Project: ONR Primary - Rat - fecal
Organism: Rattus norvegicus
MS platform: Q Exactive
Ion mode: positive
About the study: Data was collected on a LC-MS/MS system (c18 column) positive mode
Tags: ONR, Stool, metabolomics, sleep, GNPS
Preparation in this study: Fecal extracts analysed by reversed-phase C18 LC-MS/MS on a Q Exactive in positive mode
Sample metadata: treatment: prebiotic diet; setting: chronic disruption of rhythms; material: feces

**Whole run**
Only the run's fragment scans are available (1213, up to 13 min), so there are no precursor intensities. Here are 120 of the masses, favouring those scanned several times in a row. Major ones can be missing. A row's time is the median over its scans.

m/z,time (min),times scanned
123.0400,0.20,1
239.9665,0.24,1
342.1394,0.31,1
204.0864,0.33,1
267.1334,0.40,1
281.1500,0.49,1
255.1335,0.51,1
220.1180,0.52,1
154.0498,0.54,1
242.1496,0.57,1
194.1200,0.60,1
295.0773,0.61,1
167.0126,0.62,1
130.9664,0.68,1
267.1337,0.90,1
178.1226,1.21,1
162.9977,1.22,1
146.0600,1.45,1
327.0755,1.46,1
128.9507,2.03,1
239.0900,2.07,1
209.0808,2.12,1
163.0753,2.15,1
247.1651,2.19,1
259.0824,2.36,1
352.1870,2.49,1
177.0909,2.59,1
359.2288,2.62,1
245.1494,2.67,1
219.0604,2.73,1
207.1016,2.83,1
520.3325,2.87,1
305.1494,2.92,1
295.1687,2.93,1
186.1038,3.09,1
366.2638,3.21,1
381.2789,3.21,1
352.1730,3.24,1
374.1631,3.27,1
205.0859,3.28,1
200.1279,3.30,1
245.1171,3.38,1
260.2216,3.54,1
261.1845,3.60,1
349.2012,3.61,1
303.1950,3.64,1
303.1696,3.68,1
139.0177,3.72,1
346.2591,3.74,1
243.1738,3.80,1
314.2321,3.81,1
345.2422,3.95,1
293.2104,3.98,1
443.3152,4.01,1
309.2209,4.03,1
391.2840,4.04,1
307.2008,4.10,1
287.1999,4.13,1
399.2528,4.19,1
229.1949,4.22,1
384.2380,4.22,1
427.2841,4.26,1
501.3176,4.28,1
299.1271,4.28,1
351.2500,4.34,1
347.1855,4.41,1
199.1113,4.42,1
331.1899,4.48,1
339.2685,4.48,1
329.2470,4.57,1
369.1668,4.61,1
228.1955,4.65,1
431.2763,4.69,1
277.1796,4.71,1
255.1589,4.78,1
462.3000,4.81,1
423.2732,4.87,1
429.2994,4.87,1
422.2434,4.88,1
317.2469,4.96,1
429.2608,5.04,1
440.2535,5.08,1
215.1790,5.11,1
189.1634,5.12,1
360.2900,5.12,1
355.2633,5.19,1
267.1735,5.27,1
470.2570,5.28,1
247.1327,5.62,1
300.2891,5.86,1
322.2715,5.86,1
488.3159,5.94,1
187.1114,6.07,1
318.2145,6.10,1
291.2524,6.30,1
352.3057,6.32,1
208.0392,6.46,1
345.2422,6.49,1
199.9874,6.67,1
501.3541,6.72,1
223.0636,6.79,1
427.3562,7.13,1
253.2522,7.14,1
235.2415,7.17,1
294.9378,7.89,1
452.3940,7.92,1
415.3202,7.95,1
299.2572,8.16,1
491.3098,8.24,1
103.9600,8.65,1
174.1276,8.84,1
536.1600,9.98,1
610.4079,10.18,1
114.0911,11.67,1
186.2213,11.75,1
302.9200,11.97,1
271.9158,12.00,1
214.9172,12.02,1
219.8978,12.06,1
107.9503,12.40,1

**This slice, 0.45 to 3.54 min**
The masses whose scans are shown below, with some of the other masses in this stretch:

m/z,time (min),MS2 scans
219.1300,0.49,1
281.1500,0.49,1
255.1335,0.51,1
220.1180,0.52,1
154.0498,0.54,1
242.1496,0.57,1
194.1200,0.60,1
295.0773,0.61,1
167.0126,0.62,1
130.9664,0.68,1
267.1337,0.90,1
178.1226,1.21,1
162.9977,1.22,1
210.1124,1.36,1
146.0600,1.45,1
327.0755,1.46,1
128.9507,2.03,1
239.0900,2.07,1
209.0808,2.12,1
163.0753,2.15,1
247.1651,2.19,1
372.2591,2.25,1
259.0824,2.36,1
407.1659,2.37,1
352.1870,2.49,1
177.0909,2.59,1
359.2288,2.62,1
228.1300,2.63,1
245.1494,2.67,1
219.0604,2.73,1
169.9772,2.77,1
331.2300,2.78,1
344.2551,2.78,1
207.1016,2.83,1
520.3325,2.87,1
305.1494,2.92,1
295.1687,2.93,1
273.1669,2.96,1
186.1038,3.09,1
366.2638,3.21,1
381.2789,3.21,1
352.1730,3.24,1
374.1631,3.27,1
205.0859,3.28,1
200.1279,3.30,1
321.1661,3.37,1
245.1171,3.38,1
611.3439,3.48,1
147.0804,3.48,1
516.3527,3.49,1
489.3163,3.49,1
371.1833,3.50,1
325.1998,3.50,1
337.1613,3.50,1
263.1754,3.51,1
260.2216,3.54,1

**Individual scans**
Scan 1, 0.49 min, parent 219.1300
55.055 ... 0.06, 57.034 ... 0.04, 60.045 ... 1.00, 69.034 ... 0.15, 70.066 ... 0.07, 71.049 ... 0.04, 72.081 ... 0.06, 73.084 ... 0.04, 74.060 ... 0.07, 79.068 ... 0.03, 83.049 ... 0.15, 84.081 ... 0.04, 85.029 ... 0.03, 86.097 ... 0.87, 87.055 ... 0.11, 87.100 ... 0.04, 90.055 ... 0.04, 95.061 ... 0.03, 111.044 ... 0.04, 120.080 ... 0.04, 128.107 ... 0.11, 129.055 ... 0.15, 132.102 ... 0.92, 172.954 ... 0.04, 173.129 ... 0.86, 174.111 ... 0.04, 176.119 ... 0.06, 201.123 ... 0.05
No confident formula. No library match.

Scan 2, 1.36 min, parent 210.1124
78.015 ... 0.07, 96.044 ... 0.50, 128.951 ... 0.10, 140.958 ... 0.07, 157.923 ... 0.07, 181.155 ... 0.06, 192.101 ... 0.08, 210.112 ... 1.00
C11H16NO3+; most likely C11H15NO3 as [M+H]+. No structure assigned. (p = 0.87).
Peak formulas, by exact mass: 96.044: C5H6NO+ (loss of C6H10O2); 210.112: C11H16NO3+ precursor

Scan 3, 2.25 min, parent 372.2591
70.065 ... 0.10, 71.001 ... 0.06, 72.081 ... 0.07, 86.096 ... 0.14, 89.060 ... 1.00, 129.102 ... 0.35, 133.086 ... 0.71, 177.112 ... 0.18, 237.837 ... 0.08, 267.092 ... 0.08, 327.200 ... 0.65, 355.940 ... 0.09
C16H38NO8+; most likely C16H34O8 as [M+NH4]+. No structure assigned. (p = 0.83). Likely class: Organooxygen compounds.
Peak formulas, by exact mass: 89.060: C4H9O2+; 133.086: C6H13O3+; 177.112: C8H17O4+

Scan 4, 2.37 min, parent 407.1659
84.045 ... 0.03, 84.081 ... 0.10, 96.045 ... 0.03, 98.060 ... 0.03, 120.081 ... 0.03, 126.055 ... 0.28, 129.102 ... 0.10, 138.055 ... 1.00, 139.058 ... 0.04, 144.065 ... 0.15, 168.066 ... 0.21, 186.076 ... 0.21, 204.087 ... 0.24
[M+H-H2O]+ of C16H28N2O11; best candidate, uncertain: NAGOS-2, CC(=O)NC1C(O)OC(CO)C(OC2OC(CO)C(O)C(O)C2NC(C)=O)C1O. (p = 0.67). Likely class: Organooxygen compounds.
Peak formulas, by exact mass: 84.081: C5H10N+; 126.055: C6H8NO2+; 129.102: C6H13N2O+; 138.055: C7H8NO2+; 144.065: C6H10NO3+; 168.066: C8H10NO3+; 186.076: C8H12NO4+; 204.087: C8H14NO5+
Structure candidates for C16H28N2O11 [M+H-H2O]+, most likely first: NAGOS-2, CC(=O)NC1C(O)OC(CO)C(OC2OC(CO)C(O)C(O)C2NC(C)=O)C1O: 0.67; GlcpNAc-(1->3)-GalpNAc, CC(=O)NC1C(OC2C(O)C(CO)OC(O)C2NC(C)=O)OC(CO)C(O)C1O: 0.07; CC(=O)NC1C(O)OC(COC2OC(CO)C(O)C(O)C2NC(C)=O)C(O)C1O: 0.03; other: 0.23

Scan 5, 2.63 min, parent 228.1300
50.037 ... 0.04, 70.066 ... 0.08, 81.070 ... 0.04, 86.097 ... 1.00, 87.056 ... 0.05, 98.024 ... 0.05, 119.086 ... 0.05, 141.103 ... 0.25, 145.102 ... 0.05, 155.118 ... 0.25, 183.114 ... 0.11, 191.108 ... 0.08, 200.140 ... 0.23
Low-mass fragments fit 155.118 C8H15N2O+, 86.097 C5H12N+. No confident formula. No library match.

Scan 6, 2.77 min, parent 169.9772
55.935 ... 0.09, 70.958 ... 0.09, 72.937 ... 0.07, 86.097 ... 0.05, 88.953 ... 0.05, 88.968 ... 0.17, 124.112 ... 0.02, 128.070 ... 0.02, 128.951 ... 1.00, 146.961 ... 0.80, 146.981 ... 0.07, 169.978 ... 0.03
Reads as inorganic or metal-containing ion. (p = 0.80)

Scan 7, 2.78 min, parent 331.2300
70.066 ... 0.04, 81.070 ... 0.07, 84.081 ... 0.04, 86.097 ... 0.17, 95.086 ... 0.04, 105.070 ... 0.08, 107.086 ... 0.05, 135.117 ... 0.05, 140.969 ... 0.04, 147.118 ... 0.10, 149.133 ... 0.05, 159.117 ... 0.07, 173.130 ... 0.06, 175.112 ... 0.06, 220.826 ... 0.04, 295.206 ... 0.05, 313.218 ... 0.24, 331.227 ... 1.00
Low-mass fragments fit 107.086 C8H11+, 105.070 C8H9+, 95.086 C7H11+, 86.097 C5H12N+, 84.081 C5H10N+, 81.070 C6H9+, 70.066 C4H8N+. No confident formula. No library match.

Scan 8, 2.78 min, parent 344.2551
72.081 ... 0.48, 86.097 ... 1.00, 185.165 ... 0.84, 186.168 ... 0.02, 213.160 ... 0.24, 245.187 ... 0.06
C17H34N3O4+; most likely C17H33N3O4 as [M+H]+. No structure assigned. (p = 0.99). Likely class: Polypeptides.
Peak formulas, by exact mass: 72.081: C4H10N+; 86.097: C5H12N+; 185.165: C10H21N2O+ (loss of C7H13NO3); 213.160: C11H21N2O2+ (loss of C6H13NO2); 245.187: C12H25N2O3+ (loss of C5H9NO)
Structure candidates for C17H33N3O4 [M+H]+, most likely first: Val-Ile-Ile, CCC(C)C(NC(=O)C(NC(=O)C(N)C(C)C)C(C)CC)C(=O)O: 0.06; Val-Ile-Leu, CCC(C)C(NC(=O)C(N)C(C)C)C(=O)NC(CC(C)C)C(=O)O: 0.04; Val-Leu-Ile, CCC(C)C(NC(=O)C(CC(C)C)NC(=O)C(N)C(C)C)C(=O)O: 0.03; other: 0.87

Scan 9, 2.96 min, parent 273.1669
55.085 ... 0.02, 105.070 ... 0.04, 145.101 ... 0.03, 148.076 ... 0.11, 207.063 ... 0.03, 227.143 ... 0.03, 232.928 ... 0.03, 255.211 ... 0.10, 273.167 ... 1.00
The ion is C12H26NaO5+. Another ion of the same compound would help confirm this.

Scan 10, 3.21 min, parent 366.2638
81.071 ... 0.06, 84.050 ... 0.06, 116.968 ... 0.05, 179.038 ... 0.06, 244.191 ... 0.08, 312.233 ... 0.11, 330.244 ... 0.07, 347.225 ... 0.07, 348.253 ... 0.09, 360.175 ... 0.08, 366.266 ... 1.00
The ion is C21H36NO4+.

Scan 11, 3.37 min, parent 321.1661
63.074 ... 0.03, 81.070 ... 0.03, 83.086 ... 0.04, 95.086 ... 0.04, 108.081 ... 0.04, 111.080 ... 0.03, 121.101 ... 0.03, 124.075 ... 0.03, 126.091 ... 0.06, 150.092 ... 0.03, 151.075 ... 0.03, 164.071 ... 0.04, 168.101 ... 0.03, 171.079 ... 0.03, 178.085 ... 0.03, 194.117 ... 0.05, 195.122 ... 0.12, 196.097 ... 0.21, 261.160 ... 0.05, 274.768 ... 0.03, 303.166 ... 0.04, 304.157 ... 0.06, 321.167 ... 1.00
Low-mass fragments fit 126.091 C7H12NO+, 124.075 C7H10NO+, 121.101 C9H13+, 111.080 C7H11O+, 108.081 C7H10N+, 95.086 C7H11+, 83.086 C6H11+, 81.070 C6H9+. No confident formula. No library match.

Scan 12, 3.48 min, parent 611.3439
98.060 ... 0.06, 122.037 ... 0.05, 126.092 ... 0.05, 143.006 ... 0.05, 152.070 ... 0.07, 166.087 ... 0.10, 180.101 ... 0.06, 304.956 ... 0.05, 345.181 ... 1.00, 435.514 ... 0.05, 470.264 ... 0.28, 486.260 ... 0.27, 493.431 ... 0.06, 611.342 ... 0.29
C33H47N4O7+; most likely C33H46N4O7 as [M+H]+. No structure assigned. (p = 0.85). Likely class: Tetrapyrroles and derivatives.
Peak formulas, by exact mass: 98.060: C5H8NO+; 126.092: C7H12NO+; 152.070: C8H10NO2+; 166.087: C9H12NO2+; 180.101: C10H14NO2+; 345.181: C19H25N2O4+; 470.264: C26H36N3O5+ (loss of C7H11NO2); 486.260: C26H36N3O6+ (loss of C7H11NO); 611.342: C33H47N4O7+ precursor
Structure candidates for C33H46N4O7 [M+H]+, most likely first: CCC1C(C=C2NC(Cc3[nH]c(CC4NC(=O)C(C(C)O)=C4C)c(C)c3CCC(=O)O)=C(CCC(=O)O)C2C)NC(=O)C1C: 0.09; CCC1C(CC2=NC(Cc3[nH]c(CC4NC(=O)C(CCO)=C4C)c(C)c3CCC(=O)O)C(CCC(=O)O)=C2C)NC(=O)C1C (in silico): 0.07; CCC1=C(C)C(Cc2[nH]c(Cc3[nH]c(CC4NC(=O)C(C)C4CCO)c(C)c3CCC(=O)O)c(CCC(=O)O)c2C)NC1=O (in silico): 0.04; other: 0.80

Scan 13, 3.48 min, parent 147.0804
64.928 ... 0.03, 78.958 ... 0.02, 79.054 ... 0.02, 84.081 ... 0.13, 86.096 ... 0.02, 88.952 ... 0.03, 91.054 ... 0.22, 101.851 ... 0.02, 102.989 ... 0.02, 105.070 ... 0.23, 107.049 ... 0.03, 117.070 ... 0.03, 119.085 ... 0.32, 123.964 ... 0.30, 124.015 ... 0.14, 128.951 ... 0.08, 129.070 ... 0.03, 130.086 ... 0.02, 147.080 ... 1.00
Precursor loses CO to 119.085, C2H2O to 105.070. Low-mass fragments fit 129.070 C10H9+, 119.085 C9H11+, 117.070 C9H9+, 107.049 C7H7O+, 105.070 C8H9+, 91.054 C7H7+, 86.096 C5H12N+, 84.081 C5H10N+, 79.054 C6H7+. No confident formula. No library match.

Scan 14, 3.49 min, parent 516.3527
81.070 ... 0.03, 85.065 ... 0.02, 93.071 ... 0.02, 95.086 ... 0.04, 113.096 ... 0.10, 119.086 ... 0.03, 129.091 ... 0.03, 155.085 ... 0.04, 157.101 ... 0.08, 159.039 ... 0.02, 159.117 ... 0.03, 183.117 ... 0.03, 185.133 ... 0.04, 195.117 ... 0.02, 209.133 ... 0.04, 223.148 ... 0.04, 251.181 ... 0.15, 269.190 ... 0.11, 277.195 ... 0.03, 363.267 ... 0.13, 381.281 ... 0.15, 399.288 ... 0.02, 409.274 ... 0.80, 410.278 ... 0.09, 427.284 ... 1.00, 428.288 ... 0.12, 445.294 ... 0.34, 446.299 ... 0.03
C27H50NO8+; most likely C27H46O8 as [M+NH4]+. No structure assigned. (p = 0.88). Likely class: Steroids and steroid derivatives.
Peak formulas, by exact mass: 113.096: C7H13O+; 155.085: C12H11+; 157.101: C12H13+; 223.148: C17H19+; 269.190: C19H25O+; 427.284: C27H39O4+; 445.294: C27H41O5+

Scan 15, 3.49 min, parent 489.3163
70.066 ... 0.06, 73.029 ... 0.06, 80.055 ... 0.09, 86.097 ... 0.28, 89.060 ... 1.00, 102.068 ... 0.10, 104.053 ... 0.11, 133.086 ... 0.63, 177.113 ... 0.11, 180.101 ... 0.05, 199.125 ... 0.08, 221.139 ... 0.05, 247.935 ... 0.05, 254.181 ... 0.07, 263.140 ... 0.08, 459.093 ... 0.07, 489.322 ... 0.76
Low-mass fragments fit 133.086 C6H13O3+, 89.060 C4H9O2+, 86.097 C5H12N+, 73.029 C3H5O2+, 70.066 C4H8N+. Formula candidates: C24H45N2O8+ 0.45. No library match.

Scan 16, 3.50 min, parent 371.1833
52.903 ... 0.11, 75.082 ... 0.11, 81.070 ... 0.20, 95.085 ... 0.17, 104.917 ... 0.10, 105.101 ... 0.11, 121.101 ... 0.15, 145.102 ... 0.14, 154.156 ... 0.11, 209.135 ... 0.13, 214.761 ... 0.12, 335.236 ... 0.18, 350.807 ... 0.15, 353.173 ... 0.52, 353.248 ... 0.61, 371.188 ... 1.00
Best ion formula, uncertain: C20H28NaO5+. This scan alone may not settle the call.

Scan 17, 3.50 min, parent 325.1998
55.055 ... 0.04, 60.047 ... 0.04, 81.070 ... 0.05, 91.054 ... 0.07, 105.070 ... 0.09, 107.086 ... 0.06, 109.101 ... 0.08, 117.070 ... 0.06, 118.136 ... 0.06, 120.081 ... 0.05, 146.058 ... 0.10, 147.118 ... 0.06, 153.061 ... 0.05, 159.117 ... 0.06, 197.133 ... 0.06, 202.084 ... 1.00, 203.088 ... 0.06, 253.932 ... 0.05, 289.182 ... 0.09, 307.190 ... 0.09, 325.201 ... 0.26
Best ion formula, uncertain: C18H29O5+. This scan alone may not settle the call. (p = 0.89).
Peak formulas, by exact mass: 55.055: C4H7+; 81.070: C6H9+; 91.054: C7H7+; 105.070: C8H9+; 107.086: C8H11+; 109.101: C8H13+; 117.070: C9H9+; 147.118: C11H15+ (loss of C7H14O5); 159.117: C12H15+ (loss of C6H14O5); 197.133: C15H17+; 307.190: C18H27O4+ (loss of H2O); 325.201: C18H29O5+ precursor

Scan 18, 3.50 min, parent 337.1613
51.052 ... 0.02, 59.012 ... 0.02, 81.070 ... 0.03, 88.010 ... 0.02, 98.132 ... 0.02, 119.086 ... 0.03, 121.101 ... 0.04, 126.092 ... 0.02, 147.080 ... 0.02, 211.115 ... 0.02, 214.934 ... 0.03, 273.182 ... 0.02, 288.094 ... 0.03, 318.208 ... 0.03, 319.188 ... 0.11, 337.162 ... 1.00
Low-mass fragments fit 126.092 C7H12NO+, 121.101 C9H13+, 119.086 C9H11+, 81.070 C6H9+. No confident formula. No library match.

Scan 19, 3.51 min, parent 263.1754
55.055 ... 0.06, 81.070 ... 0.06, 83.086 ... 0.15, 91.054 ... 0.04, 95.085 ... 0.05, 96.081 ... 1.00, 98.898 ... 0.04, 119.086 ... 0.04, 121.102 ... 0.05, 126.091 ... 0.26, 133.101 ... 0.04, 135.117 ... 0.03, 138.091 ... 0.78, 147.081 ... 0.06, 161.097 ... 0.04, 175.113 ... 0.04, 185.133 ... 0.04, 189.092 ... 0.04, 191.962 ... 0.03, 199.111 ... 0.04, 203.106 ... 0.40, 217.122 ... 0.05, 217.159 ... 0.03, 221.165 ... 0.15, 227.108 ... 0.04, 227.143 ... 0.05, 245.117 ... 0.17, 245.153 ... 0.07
Best ion formula, uncertain: C15H23N2O2+. (p = 0.58).
Peak formulas, by exact mass: 55.055: C4H7+; 81.070: C6H9+ (loss of C9H14N2O2); 83.086: C6H11+ (loss of C9H12N2O2); 95.085: C7H11+ (loss of C8H12N2O2); 96.081: C6H10N+ (loss of C9H13NO2); 119.086: C9H11+ (loss of C6H12N2O2); 121.102: C9H13+ (loss of C6H10N2O2); 126.091: C7H12NO+ (loss of C8H11NO); 138.091: C8H12NO+ (loss of C7H11NO); 147.081: C10H11O+ (loss of C5H12N2O); 161.097: C11H13O+ (loss of C4H10N2O); 185.133: C14H17+ (loss of CH6N2O2); 203.106: C13H15O2+ (loss of C2H8N2); 217.122: C14H17O2+ (loss of CH6N2); 221.165: C13H21N2O+ (loss of C2H2O)

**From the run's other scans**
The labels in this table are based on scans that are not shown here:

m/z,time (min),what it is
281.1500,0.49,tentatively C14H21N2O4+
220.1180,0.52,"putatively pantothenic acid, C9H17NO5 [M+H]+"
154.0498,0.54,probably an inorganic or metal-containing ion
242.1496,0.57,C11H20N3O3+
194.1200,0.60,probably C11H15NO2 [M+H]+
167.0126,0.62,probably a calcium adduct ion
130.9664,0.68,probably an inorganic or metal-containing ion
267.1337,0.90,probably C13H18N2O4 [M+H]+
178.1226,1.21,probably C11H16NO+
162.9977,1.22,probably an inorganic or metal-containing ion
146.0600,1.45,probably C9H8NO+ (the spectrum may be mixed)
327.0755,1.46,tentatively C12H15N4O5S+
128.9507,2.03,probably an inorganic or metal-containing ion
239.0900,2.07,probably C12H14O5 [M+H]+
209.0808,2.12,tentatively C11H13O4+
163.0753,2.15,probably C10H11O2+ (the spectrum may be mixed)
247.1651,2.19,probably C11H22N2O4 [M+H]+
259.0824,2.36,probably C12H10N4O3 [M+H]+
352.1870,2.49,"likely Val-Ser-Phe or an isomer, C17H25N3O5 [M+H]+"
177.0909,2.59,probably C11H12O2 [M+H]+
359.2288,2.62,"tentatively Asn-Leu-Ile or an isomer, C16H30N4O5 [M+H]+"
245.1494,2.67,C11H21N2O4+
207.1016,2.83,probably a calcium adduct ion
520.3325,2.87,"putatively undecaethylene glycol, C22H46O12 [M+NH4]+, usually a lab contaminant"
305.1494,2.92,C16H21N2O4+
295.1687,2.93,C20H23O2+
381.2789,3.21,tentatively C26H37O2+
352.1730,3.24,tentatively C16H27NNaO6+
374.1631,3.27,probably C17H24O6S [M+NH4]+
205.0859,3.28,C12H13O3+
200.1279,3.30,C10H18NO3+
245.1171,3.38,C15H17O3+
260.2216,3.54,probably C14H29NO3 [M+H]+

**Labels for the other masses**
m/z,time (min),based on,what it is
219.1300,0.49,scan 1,no label
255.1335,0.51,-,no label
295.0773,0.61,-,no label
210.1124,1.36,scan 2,probably C11H15NO3 [M+H]+
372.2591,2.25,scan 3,probably C16H34O8 [M+NH4]+
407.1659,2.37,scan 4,"tentatively NAGOS-2, C16H28N2O11 [M+H-H2O]+"
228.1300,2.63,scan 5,no label
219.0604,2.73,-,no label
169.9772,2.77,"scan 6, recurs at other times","probably an inorganic or metal-containing ion (perhaps background, or a peak's tail)"
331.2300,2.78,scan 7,no label
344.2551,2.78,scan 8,probably C17H33N3O4 [M+H]+
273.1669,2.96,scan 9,probably C12H26NaO5+
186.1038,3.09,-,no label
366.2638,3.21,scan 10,probably C21H36NO4+
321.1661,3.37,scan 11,no label
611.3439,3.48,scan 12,probably C33H46N4O7 [M+H]+
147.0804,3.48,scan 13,no label
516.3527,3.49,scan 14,probably C27H46O8 [M+NH4]+
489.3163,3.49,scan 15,no label
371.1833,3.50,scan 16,tentatively C20H28NaO5+
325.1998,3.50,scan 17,tentatively C18H29O5+
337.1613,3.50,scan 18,no label
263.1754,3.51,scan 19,tentatively C15H23N2O2+